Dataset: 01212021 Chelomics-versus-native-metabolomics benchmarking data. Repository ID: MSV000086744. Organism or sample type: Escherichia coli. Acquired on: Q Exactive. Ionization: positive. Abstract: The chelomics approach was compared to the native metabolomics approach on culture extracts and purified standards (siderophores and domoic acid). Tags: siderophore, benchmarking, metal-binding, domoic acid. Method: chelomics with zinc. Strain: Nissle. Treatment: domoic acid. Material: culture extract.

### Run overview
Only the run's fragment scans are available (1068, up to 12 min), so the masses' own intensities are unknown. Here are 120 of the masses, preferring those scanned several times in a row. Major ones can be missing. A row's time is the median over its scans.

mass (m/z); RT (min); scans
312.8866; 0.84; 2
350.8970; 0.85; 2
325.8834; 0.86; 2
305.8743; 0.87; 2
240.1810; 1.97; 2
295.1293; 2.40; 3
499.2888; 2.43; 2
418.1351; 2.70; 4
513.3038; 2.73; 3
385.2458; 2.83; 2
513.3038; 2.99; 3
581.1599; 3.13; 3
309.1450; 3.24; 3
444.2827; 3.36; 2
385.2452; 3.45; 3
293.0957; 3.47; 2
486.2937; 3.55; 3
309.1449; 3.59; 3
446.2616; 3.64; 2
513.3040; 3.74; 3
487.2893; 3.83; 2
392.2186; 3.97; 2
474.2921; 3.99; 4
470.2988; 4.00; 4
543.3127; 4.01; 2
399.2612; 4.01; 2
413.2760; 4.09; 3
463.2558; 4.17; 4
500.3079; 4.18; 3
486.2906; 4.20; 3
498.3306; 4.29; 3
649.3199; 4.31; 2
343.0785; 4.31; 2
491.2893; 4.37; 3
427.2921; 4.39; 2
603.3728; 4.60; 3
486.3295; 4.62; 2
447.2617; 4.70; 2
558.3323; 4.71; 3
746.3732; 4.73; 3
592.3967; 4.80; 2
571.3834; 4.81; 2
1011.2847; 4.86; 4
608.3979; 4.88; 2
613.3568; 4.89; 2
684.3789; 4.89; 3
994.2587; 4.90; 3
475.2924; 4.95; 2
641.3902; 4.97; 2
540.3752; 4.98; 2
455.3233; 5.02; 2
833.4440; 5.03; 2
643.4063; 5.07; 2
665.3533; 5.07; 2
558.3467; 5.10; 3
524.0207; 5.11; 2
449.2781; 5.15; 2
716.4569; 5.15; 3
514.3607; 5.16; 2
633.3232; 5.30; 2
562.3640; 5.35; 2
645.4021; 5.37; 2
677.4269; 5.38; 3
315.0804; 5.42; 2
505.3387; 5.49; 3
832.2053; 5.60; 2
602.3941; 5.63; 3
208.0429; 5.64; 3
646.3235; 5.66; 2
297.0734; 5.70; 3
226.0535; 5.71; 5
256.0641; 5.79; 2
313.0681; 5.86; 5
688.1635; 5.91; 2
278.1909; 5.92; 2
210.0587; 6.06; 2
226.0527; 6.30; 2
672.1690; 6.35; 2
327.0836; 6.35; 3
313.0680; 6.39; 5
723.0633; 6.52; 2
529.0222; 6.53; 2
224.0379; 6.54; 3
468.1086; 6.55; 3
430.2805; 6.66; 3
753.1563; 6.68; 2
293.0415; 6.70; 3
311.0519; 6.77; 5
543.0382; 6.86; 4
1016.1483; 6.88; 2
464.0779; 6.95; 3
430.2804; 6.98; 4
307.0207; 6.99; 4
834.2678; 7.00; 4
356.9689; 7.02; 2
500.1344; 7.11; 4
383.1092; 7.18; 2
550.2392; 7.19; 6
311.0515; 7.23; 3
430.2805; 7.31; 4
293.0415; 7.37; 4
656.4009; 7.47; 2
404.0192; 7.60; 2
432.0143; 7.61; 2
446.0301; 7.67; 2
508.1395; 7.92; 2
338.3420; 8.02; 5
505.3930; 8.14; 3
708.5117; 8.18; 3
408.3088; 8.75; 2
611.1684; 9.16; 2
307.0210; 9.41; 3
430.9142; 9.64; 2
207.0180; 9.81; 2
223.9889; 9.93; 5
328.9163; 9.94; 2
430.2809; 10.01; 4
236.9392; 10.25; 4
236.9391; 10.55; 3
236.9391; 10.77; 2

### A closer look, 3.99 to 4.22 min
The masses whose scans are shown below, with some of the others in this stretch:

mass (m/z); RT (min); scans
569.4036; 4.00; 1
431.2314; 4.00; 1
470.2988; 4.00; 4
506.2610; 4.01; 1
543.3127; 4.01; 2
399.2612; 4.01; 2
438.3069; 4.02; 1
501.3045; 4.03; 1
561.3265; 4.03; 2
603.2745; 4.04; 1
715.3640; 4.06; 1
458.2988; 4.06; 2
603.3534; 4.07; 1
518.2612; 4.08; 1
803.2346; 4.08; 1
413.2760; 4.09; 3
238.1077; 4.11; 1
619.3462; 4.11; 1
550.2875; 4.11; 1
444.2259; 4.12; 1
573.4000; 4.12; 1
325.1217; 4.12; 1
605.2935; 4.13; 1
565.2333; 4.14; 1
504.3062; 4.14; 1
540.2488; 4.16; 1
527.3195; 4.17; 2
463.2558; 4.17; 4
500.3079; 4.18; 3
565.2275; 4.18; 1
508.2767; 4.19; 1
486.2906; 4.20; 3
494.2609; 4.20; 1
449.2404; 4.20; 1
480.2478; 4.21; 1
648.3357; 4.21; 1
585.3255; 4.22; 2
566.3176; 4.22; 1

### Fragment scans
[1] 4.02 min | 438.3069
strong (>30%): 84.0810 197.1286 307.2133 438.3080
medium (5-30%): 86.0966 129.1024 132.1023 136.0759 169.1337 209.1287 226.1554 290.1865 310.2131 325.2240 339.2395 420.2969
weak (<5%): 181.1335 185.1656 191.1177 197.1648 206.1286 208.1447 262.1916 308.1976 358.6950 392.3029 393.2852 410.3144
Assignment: Ion formula C22H40N5O4+; adduct and structure open.
Peaks: 438.3080: C22H40N5O4+ precursor | 420.2969: C22H38N5O3+ (loss of H2O) | 410.3144: C21H40N5O3+ (loss of CO) | 393.2852: C21H37N4O3+ (loss of CH3NO) | 392.3029: C21H38N5O2+ (loss of CH2O2) | 339.2395: C17H31N4O3+ (loss of C5H9NO) | 325.2240: C16H29N4O3+ (loss of C6H11NO) | 310.2131: C16H28N3O3+ (loss of C6H12N2O) | 308.1976: C16H26N3O3+ (loss of C6H14N2O) | 307.2133: C16H27N4O2+ (loss of C6H13NO2) | 290.1865: C16H24N3O2+ (loss of C6H16N2O2) | 262.1916: C15H24N3O+ (loss of C7H16N2O3) | 226.1554: C11H20N3O2+ | 209.1287: C11H17N2O2+ | 208.1447: C11H18N3O+ | 206.1286: C11H16N3O+ | 197.1648: C11H21N2O+ | 197.1286: C10H17N2O2+ | 191.1177: C11H15N2O+ | 185.1656: C10H21N2O+ | 181.1335: C10H17N2O+ | 169.1337: C9H17N2O+ | 136.0759: C8H10NO+ | 132.1023: C6H14NO2+ | 129.1024: C6H13N2O+ | 86.0966: C5H12N+ | 84.0810: C5H10N+

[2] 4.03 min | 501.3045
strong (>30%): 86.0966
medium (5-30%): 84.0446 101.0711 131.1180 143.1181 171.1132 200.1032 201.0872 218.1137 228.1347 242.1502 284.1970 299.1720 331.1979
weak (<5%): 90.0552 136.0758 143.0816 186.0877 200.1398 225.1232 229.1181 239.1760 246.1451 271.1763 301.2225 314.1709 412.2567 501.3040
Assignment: C22H41N6O7+; most likely C22H40N6O7 as [M+H]+. No structure assigned.
Peaks: 501.3040: C22H41N6O7+ precursor | 331.1979: C14H27N4O5+ (loss of C8H14N2O2) | 299.1720: C13H23N4O4+ | 284.1970: C14H26N3O3+ | 271.1763: C12H23N4O3+ | 242.1502: C11H20N3O3+ | 229.1181: C10H17N2O4+ | 228.1347: C10H18N3O3+ | 225.1232: C11H17N2O3+ | 218.1137: C8H16N3O4+ | 201.0872: C8H13N2O4+ | 200.1032: C8H14N3O3+ | 171.1132: C8H15N2O2+ | 143.1181: C7H15N2O+ | 136.0758: C8H10NO+ | 131.1180: C6H15N2O+ | 101.0711: C4H9N2O+ | 90.0552: C3H8NO2+ | 86.0966: C5H12N+ | 84.0446: C4H6NO+

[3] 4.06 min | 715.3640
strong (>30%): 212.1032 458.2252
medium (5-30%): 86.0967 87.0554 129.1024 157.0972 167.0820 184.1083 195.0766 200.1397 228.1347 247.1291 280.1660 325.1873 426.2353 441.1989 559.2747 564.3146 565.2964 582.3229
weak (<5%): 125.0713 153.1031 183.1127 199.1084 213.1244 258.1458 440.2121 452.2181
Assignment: C30H51N8O12+; most likely C30H50N8O12 as [M+H]+. No structure assigned. Class: Peptidomimetics.
Peaks: 280.1660: C14H22N3O3+ | 247.1291: C10H19N2O5+ | 228.1347: C10H18N3O3+ | 212.1032: C9H14N3O3+ | 200.1397: C9H18N3O2+ | 199.1084: C9H15N2O3+ | 195.0766: C9H11N2O3+ | 184.1083: C8H14N3O2+ | 183.1127: C9H15N2O2+ | 167.0820: C8H11N2O2+ | 157.0972: C7H13N2O2+ | 129.1024: C6H13N2O+ | 125.0713: C6H9N2O+ | 87.0554: C3H7N2O+ | 86.0967: C5H12N+

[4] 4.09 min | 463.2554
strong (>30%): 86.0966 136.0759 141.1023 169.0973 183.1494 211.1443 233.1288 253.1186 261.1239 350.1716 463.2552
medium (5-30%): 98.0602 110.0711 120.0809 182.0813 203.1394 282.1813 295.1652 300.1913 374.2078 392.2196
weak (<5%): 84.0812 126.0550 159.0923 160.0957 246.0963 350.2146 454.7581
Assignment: C23H35N4O6+; most likely C23H34N4O6 as [M+H]+. No structure assigned.
Peaks: 463.2552: C23H35N4O6+ precursor | 374.2078: C20H28N3O4+ (loss of C3H7NO2) | 350.1716: C17H24N3O5+ (loss of C6H11NO) | 300.1913: C14H26N3O4+ (loss of C9H9NO2) | 295.1652: C15H23N2O4+ (loss of C8H12N2O2) | 282.1813: C14H24N3O3+ (loss of C9H11NO3) | 261.1239: C14H17N2O3+ | 253.1186: C12H17N2O4+ | 233.1288: C13H17N2O2+ | 211.1443: C11H19N2O2+ | 203.1394: C9H19N2O3+ | 183.1494: C10H19N2O+ | 182.0813: C9H12NO3+ | 169.0973: C8H13N2O2+ | 141.1023: C7H13N2O+ | 136.0759: C8H10NO+ | 126.0550: C6H8NO2+ | 120.0809: C8H10N+ | 110.0711: C5H8N3+ | 98.0602: C5H8NO+ | 86.0966: C5H12N+

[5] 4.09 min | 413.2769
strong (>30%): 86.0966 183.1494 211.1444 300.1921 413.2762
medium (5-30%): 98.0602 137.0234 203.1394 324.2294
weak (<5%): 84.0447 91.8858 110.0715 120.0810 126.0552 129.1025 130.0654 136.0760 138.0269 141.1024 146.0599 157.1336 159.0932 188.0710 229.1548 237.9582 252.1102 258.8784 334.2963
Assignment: C20H37N4O5+; most likely C20H36N4O5 as [M+H]+. No structure assigned. Class: Polypeptides.
Peaks: 413.2762: C20H37N4O5+ precursor | 324.2294: C17H30N3O3+ (loss of C3H7NO2) | 300.1921: C14H26N3O4+ (loss of C6H11NO) | 211.1444: C11H19N2O2+ | 203.1394: C9H19N2O3+ | 183.1494: C10H19N2O+ | 137.0234: C7H5O3+ | 129.1025: C6H13N2O+ | 98.0602: C5H8NO+ | 86.0966: C5H12N+

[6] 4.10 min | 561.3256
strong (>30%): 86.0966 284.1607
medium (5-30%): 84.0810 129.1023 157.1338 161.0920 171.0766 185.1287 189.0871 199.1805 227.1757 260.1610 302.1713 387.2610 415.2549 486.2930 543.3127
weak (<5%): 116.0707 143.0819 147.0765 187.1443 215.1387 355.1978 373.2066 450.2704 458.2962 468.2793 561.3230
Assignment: C24H45N6O9+; most likely C24H44N6O9 as [M+H]+. No structure assigned. Class: Carboxylic acids and derivatives.
Peaks: 561.3230: C24H45N6O9+ precursor | 543.3127: C24H43N6O8+ (loss of H2O) | 486.2930: C22H40N5O7+ (loss of C2H5NO2) | 415.2549: C19H35N4O6+ (loss of C5H10N2O3) | 387.2610: C18H35N4O5+ (loss of C6H10N2O4) | 302.1713: C13H24N3O5+ | 284.1607: C13H22N3O4+ | 260.1610: C11H22N3O4+ | 227.1757: C12H23N2O2+ | 199.1805: C11H23N2O+ | 189.0871: C7H13N2O4+ | 187.1443: C9H19N2O2+ | 185.1287: C9H17N2O2+ | 171.0766: C7H11N2O3+ | 161.0920: C6H13N2O3+ | 157.1338: C8H17N2O+ | 143.0819: C6H11N2O2+ | 129.1023: C6H13N2O+ | 86.0966: C5H12N+ | 84.0810: C5H10N+

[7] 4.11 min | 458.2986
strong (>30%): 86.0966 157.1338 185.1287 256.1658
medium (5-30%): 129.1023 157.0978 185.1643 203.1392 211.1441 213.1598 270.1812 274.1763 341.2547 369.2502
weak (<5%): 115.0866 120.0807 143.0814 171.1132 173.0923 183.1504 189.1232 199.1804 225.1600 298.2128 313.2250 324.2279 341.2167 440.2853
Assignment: C21H40N5O6+; most likely C21H39N5O6 as [M+H]+. No structure assigned. Class: Polypeptides.
Peaks: 369.2502: C18H33N4O4+ (loss of C3H7NO2) | 341.2547: C17H33N4O3+ (loss of C4H7NO3) | 274.1763: C12H24N3O4+ (loss of C9H16N2O2) | 270.1812: C13H24N3O3+ (loss of C8H16N2O3) | 256.1658: C12H22N3O3+ | 225.1600: C12H21N2O2+ | 213.1598: C11H21N2O2+ | 211.1441: C11H19N2O2+ | 203.1392: C9H19N2O3+ | 185.1643: C10H21N2O+ | 185.1287: C9H17N2O2+ | 157.1338: C8H17N2O+ | 157.0978: C7H13N2O2+ | 129.1023: C6H13N2O+ | 86.0966: C5H12N+

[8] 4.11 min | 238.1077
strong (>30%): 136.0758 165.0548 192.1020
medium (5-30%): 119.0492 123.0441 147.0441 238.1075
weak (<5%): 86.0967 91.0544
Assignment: Likely 3-(4-hydroxyphenyl)-2-(2-oxopropylamino)propanoic acid, CC(=O)CNC(Cc1ccc(O)cc1)C(=O)O (C12H15NO4, [M+H]+).
Peaks: 238.1075: C12H16NO4+ precursor | 192.1020: C11H14NO2+ (loss of CH2O2) | 165.0548: C9H9O3+ (*C(Cc1ccc(O)cc1)C(=O)O) | 147.0441: C9H7O2+ (loss of C3H9NO2) | 136.0758: C8H10NO+ tyrosine immonium | 123.0441: C7H7O2+ (loss of C5H9NO2) | 119.0492: C8H7O+ (loss of C4H9NO3)
Possible structures for C12H15NO4 [M+H]+ (probability): 0.73 3-(4-hydroxyphenyl)-2-(2-oxopropylamino)propanoic acid, CC(=O)CNC(Cc1ccc(O)cc1)C(=O)O | 0.27 other

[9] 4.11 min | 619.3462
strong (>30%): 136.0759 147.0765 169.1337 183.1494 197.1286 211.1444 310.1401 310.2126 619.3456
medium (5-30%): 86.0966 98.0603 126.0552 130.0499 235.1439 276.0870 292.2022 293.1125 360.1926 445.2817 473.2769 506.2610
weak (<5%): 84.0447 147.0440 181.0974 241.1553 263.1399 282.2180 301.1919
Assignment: C30H47N6O8+; most likely C30H46N6O8 as [M+H]+. No structure assigned. Class: Polypeptides.
Peaks: 619.3456: C30H47N6O8+ precursor | 506.2610: C24H36N5O7+ (loss of C6H11NO) | 473.2769: C25H37N4O5+ (loss of C5H10N2O3) | 360.1926: C19H26N3O4+ | 310.2126: C16H28N3O3+ | 310.1401: C14H20N3O5+ | 292.2022: C16H26N3O2+ | 276.0870: C14H14NO5+ | 235.1439: C13H19N2O2+ | 211.1444: C11H19N2O2+ | 197.1286: C10H17N2O2+ | 183.1494: C10H19N2O+ | 169.1337: C9H17N2O+ | 147.0765: C5H11N2O3+ | 147.0440: C9H7O2+ | 136.0759: C8H10NO+ | 130.0499: C5H8NO3+ | 126.0552: C6H8NO2+ | 98.0603: C5H8NO+ | 86.0966: C5H12N+ | 84.0447: C4H6NO+

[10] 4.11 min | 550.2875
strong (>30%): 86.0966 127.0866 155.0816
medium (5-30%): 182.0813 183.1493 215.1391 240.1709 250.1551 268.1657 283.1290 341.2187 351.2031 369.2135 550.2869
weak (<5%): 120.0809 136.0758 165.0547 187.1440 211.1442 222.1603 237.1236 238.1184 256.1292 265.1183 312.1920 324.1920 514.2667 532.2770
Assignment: C26H40N5O8+; most likely C26H39N5O8 as [M+H]+. No structure assigned. Class: Polypeptides.
Peaks: 550.2869: C26H40N5O8+ precursor | 369.2135: C17H29N4O5+ (loss of C9H11NO3) | 283.1290: C13H19N2O5+ | 268.1657: C13H22N3O3+ | 250.1551: C13H20N3O2+ | 240.1709: C12H22N3O2+ | 215.1391: C10H19N2O3+ | 183.1493: C10H19N2O+ | 182.0813: C9H12NO3+ | 155.0816: C7H11N2O2+ | 127.0866: C6H11N2O+ | 86.0966: C5H12N+

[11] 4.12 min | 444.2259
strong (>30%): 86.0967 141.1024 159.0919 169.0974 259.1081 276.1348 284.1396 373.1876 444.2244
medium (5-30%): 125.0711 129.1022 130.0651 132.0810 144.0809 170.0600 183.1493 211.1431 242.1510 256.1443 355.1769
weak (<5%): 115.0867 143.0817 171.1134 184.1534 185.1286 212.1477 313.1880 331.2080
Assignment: C22H30N5O5+; most likely C22H29N5O5 as [M+H]+. No structure assigned. Class: Polypeptides.
Peaks: 444.2244: C22H30N5O5+ precursor | 373.1876: C19H25N4O4+ (loss of C3H5NO) | 355.1769: C19H23N4O3+ (loss of C3H7NO2) | 284.1396: C16H18N3O2+ (loss of C6H12N2O3) | 276.1348: C14H18N3O3+ (loss of C8H12N2O2) | 259.1081: C14H15N2O3+ (loss of C8H15N3O2) | 256.1443: C15H18N3O+ (loss of C7H12N2O4) | 242.1510: C11H20N3O3+ | 183.1493: C10H19N2O+ | 171.1134: C8H15N2O2+ | 170.0600: C11H8NO+ | 169.0974: C8H13N2O2+ | 159.0919: C10H11N2+ | 144.0809: C10H10N+ | 141.1024: C7H13N2O+ | 132.0810: C9H10N+ | 130.0651: C9H8N+ | 129.1022: C6H13N2O+ | 125.0711: C6H9N2O+ | 86.0967: C5H12N+
Possible structures for C22H29N5O5 [M+H]+ (probability): 0.21 CC(N)C(=O)N1CCCC1C(=O)NC(Cc1c[nH]c2ccccc12)C(=O)NC(C)C(=O)O (in silico) | 0.79 other

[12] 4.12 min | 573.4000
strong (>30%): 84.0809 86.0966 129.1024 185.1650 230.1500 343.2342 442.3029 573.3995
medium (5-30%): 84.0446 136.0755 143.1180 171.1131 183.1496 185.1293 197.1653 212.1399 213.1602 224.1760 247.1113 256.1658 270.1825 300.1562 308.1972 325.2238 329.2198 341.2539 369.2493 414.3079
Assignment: C27H53N6O7+; most likely C27H52N6O7 as [M+H]+. No structure assigned.
Peaks: 573.3995: C27H53N6O7+ precursor | 442.3029: C21H40N5O5+ (loss of C6H13NO2) | 414.3079: C20H40N5O4+ (loss of C7H13NO3) | 369.2493: C18H33N4O4+ | 343.2342: C16H31N4O4+ | 341.2539: C17H33N4O3+ | 308.1972: C16H26N3O3+ | 300.1562: C13H22N3O5+ | 270.1825: C13H24N3O3+ | 256.1658: C12H22N3O3+ | 247.1113: C18H15O+ | 230.1500: C10H20N3O3+ | 224.1760: C12H22N3O+ | 213.1602: C11H21N2O2+ | 212.1399: C10H18N3O2+ | 197.1653: C11H21N2O+ | 185.1650: C10H21N2O+ | 185.1293: C9H17N2O2+ | 183.1496: C10H19N2O+ | 171.1131: C8H15N2O2+ | 143.1180: C7H15N2O+ | 136.0755: C8H10NO+ | 129.1024: C6H13N2O+ | 86.0966: C5H12N+ | 84.0809: C5H10N+ | 84.0446: C4H6NO+

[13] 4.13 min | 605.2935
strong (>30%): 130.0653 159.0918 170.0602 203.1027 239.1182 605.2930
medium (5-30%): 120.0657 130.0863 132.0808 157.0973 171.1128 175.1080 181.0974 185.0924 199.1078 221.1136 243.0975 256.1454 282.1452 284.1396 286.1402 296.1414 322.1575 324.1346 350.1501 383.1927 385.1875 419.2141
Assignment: C28H41N6O9+; most likely C28H40N6O9 as [M+H]+. No structure assigned. Class: Polypeptides.
Peaks: 605.2930: C28H41N6O9+ precursor | 419.2141: C17H31N4O8+ (loss of C11H10N2O) | 383.1927: C17H27N4O6+ | 350.1501: C20H20N3O3+ | 324.1346: C18H18N3O3+ | 322.1575: C21H22O3+• | 296.1414: C19H20O3+• | 286.1402: C12H20N3O5+ | 284.1396: C16H18N3O2+ | 282.1452: C13H20N3O4+ | 256.1454: C15H18N3O+ | 243.0975: C10H15N2O5+ | 239.1182: C15H15N2O+ | 221.1136: C8H17N2O5+ | 203.1027: C8H15N2O4+ | 199.1078: C9H15N2O3+ | 185.0924: C8H13N2O3+ | 181.0974: C9H13N2O2+ | 175.1080: C7H15N2O3+ | 171.1128: C8H15N2O2+ | 170.0602: C11H8NO+ | 159.0918: C10H11N2+ | 157.0973: C7H13N2O2+ | 132.0808: C9H10N+ | 130.0863: C6H12NO2+ | 130.0653: C9H8N+ | 120.0657: C4H10NO3+
Possible structures for C28H40N6O9 [M+H]+ (probability): 0.21 CC(O)C(NC(=O)C(NC(=O)C(NC(=O)C1CCCN1C(=O)C(N)Cc1c[nH]c2ccccc12)C(C)O)C(C)O)C(=O)O (in silico) | 0.79 other

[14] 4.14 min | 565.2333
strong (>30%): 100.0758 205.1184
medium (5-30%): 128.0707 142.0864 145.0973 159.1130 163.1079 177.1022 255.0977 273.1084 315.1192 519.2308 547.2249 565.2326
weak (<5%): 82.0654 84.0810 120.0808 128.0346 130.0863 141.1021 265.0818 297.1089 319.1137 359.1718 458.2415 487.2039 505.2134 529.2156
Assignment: C22H36N4O13, seen as [M+H]+. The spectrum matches Aerobactin, CC(=O)N(O)CCCCC(NC(=O)CC(O)(CC(=O)NC(CCCCN(O)C(C)=O)C(=O)O)C(=O)O)C(=O)O (MSI level 2).
Peaks: 565.2326: C22H37N4O13+ precursor | 547.2249: C22H35N4O12+ (loss of H2O) | 529.2156: C22H33N4O11+ (loss of 2 H2O) | 519.2308: C21H35N4O11+ (loss of CH2O2) | 505.2134: C20H33N4O11+ (loss of C2H4O2) | 487.2039: C20H31N4O10+ (loss of C2H6O3) | 319.1137: C12H19N2O8+ (*C(O)(CC(=O)NC(CCCCN(O)C(C)=O)C(=O)O)C(=O)O) | 315.1192: C13H19N2O7+ | 297.1089: C13H17N2O6+ | 273.1084: C11H17N2O6+ | 265.0818: C12H13N2O5+ | 255.0977: C11H15N2O5+ | 205.1184: C8H17N2O4+ (*NC(CCCCN(O)C(C)=O)C(=O)O) | 163.1079: C6H15N2O3+ | 159.1130: C7H15N2O2+ | 145.0973: C6H13N2O2+ | 142.0864: C7H12NO2+ | 141.1021: C7H13N2O+ | 130.0863: C6H12NO2+ (*CCCCN(O)C(C)=O) | 128.0707: C6H10NO2+ | 128.0346: C5H6NO3+ | 100.0758: C5H10NO+ | 84.0810: C5H10N+ | 82.0654: C5H8N+

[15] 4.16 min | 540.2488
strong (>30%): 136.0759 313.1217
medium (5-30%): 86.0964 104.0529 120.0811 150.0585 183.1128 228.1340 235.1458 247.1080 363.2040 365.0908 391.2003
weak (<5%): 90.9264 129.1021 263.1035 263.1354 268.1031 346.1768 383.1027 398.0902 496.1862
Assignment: C24H38N5O7S+; most likely C24H37N5O7S as [M+H]+. No structure assigned. Class: Polypeptides.
Peaks: 496.1862: C21H30N5O7S+ (loss of C3H8) | 391.2003: C16H31N4O5S+ (loss of C8H7NO2) | 365.0908: C15H17N4O5S+ (loss of C9H21NO2) | 363.2040: C18H27N4O4+ (loss of C6H11NO3S) | 247.1080: C13H15N2O3+ | 228.1340: C10H18N3O3+ | 183.1128: C9H15N2O2+ | 150.0585: C5H12NO2S+ | 136.0759: C8H10NO+ | 129.1021: C6H13N2O+ | 120.0811: C8H10N+ | 104.0529: C4H10NS+ | 86.0964: C5H12N+

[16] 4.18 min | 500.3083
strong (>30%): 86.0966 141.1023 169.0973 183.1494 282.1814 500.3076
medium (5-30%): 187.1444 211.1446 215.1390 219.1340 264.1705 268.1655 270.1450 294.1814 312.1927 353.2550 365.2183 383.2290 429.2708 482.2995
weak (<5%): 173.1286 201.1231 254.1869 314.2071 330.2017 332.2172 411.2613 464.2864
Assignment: C23H42N5O7+; most likely C23H41N5O7 as [M+H]+. No structure assigned. Class: Polypeptides.
Peaks: 500.3076: C23H42N5O7+ precursor | 482.2995: C23H40N5O6+ (loss of H2O) | 464.2864: C23H38N5O5+ (loss of 2 H2O) | 429.2708: C20H37N4O6+ (loss of C3H5NO) | 411.2613: C20H35N4O5+ (loss of C3H7NO2) | 383.2290: C18H31N4O5+ (loss of C5H11NO2) | 365.2183: C18H29N4O4+ (loss of C5H13NO3) | 332.2172: C15H30N3O5+ (loss of C8H12N2O2) | 330.2017: C15H28N3O5+ (loss of C8H14N2O2) | 314.2071: C15H28N3O4+ (loss of C8H14N2O3) | 312.1927: C15H26N3O4+ (loss of C8H16N2O3) | 294.1814: C15H24N3O3+ | 282.1814: C14H24N3O3+ | 270.1450: C12H20N3O4+ | 268.1655: C13H22N3O3+ | 264.1705: C14H22N3O2+ | 254.1869: C13H24N3O2+ | 219.1340: C9H19N2O4+ | 215.1390: C10H19N2O3+ | 211.1446: C11H19N2O2+ | 201.1231: C9H17N2O3+ | 187.1444: C9H19N2O2+ | 183.1494: C10H19N2O+ | 173.1286: C8H17N2O2+ | 169.0973: C8H13N2O2+ | 141.1023: C7H13N2O+ | 86.0966: C5H12N+

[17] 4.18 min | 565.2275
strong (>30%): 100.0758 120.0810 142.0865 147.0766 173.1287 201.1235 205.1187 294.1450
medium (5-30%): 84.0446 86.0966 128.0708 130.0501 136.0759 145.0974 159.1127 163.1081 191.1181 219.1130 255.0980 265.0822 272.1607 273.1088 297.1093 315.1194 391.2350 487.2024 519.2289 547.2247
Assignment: Small ions: 173.1287 C8H17N2O2+, 163.1081 C6H15N2O3+, 159.1127 C7H15N2O2+, 147.0766 C5H11N2O3+, 145.0974 C6H13N2O2+, 142.0865 C7H12NO2+, 136.0759 C8H10NO+, 130.0501 C5H8NO3+, 128.0708 C6H10NO2+, 120.0810 C8H10N+, 100.0758 C5H10NO+, 86.0966 C5H12N+, 84.0446 C4H6NO+. Possible markers: 120.0810 (phenylalanine immonium), 86.0966 (leucine or isoleucine immonium). No formula scored well. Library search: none.

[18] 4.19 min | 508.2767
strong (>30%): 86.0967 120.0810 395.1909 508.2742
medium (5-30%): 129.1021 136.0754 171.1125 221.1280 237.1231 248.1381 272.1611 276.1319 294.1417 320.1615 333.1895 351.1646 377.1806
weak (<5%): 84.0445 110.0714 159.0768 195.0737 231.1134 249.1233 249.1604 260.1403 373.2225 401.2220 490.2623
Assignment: Best ion formula, uncertain: C22H39N5NaO7+. Another ion of the same compound would help confirm this.
Peaks: 508.2742: C22H39N5NaO7+ precursor | 490.2623: C22H37N5NaO6+ (loss of H2O) | 395.1909: C16H28N4NaO6+ (loss of C6H11NO) | 377.1806: C16H26N4NaO5+ (loss of C6H13NO2) | 351.1646: C14H24N4NaO5+ (loss of C8H15NO2) | 276.1319: C12H19N3NaO3+ | 272.1611: C12H22N3O4+ | 249.1604: C14H21N2O2+ | 249.1233: C13H17N2O3+ | 248.1381: C11H19N3NaO2+ | 237.1231: C12H17N2O3+ | 231.1134: C13H15N2O2+ | 221.1280: C12H17N2O2+ | 195.0737: C7H12N2NaO3+ | 171.1125: C8H15N2O2+ | 159.0768: C6H11N2O3+ | 136.0754: C8H10NO+ | 129.1021: C6H13N2O+ | 120.0810: C8H10N+ | 110.0714: C5H8N3+ | 86.0967: C5H12N+ | 84.0445: C4H6NO+

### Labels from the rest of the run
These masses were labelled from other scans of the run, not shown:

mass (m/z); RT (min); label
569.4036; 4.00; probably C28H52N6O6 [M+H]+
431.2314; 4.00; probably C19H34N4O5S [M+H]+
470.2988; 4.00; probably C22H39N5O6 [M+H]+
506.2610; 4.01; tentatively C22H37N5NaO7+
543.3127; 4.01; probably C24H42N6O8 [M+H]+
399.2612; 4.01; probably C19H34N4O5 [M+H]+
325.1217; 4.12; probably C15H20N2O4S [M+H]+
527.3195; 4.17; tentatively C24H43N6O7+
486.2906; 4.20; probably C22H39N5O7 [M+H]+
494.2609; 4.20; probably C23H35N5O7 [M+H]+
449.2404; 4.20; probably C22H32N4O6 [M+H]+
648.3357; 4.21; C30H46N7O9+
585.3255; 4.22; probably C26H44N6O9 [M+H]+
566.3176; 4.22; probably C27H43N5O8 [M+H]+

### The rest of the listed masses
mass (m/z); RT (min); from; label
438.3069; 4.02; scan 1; C22H40N5O4+
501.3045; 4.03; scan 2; probably C22H40N6O7 [M+H]+
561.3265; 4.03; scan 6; probably C24H44N6O9 [M+H]+
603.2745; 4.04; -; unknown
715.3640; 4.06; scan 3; probably C30H50N8O12 [M+H]+
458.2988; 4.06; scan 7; probably C21H39N5O6 [M+H]+
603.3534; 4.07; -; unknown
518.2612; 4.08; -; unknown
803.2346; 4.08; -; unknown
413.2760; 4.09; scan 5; probably C20H36N4O5 [M+H]+
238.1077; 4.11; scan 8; likely 3-(4-hydroxyphenyl)-2-(2-oxopropylamino)propanoic acid, C12H15NO4 [M+H]+
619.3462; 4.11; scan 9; probably C30H46N6O8 [M+H]+
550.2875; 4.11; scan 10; probably C26H39N5O8 [M+H]+
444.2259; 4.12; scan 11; probably C22H29N5O5 [M+H]+
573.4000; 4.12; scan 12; probably C27H52N6O7 [M+H]+
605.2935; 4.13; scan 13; probably C28H40N6O9 [M+H]+
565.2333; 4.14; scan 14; putatively Aerobactin, C22H36N4O13 [M+H]+
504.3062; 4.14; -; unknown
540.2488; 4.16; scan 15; probably C24H37N5O7S [M+H]+
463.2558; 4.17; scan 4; probably C23H34N4O6 [M+H]+
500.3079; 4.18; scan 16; probably C23H41N5O7 [M+H]+
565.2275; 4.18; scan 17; unknown
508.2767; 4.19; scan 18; tentatively C22H39N5NaO7+
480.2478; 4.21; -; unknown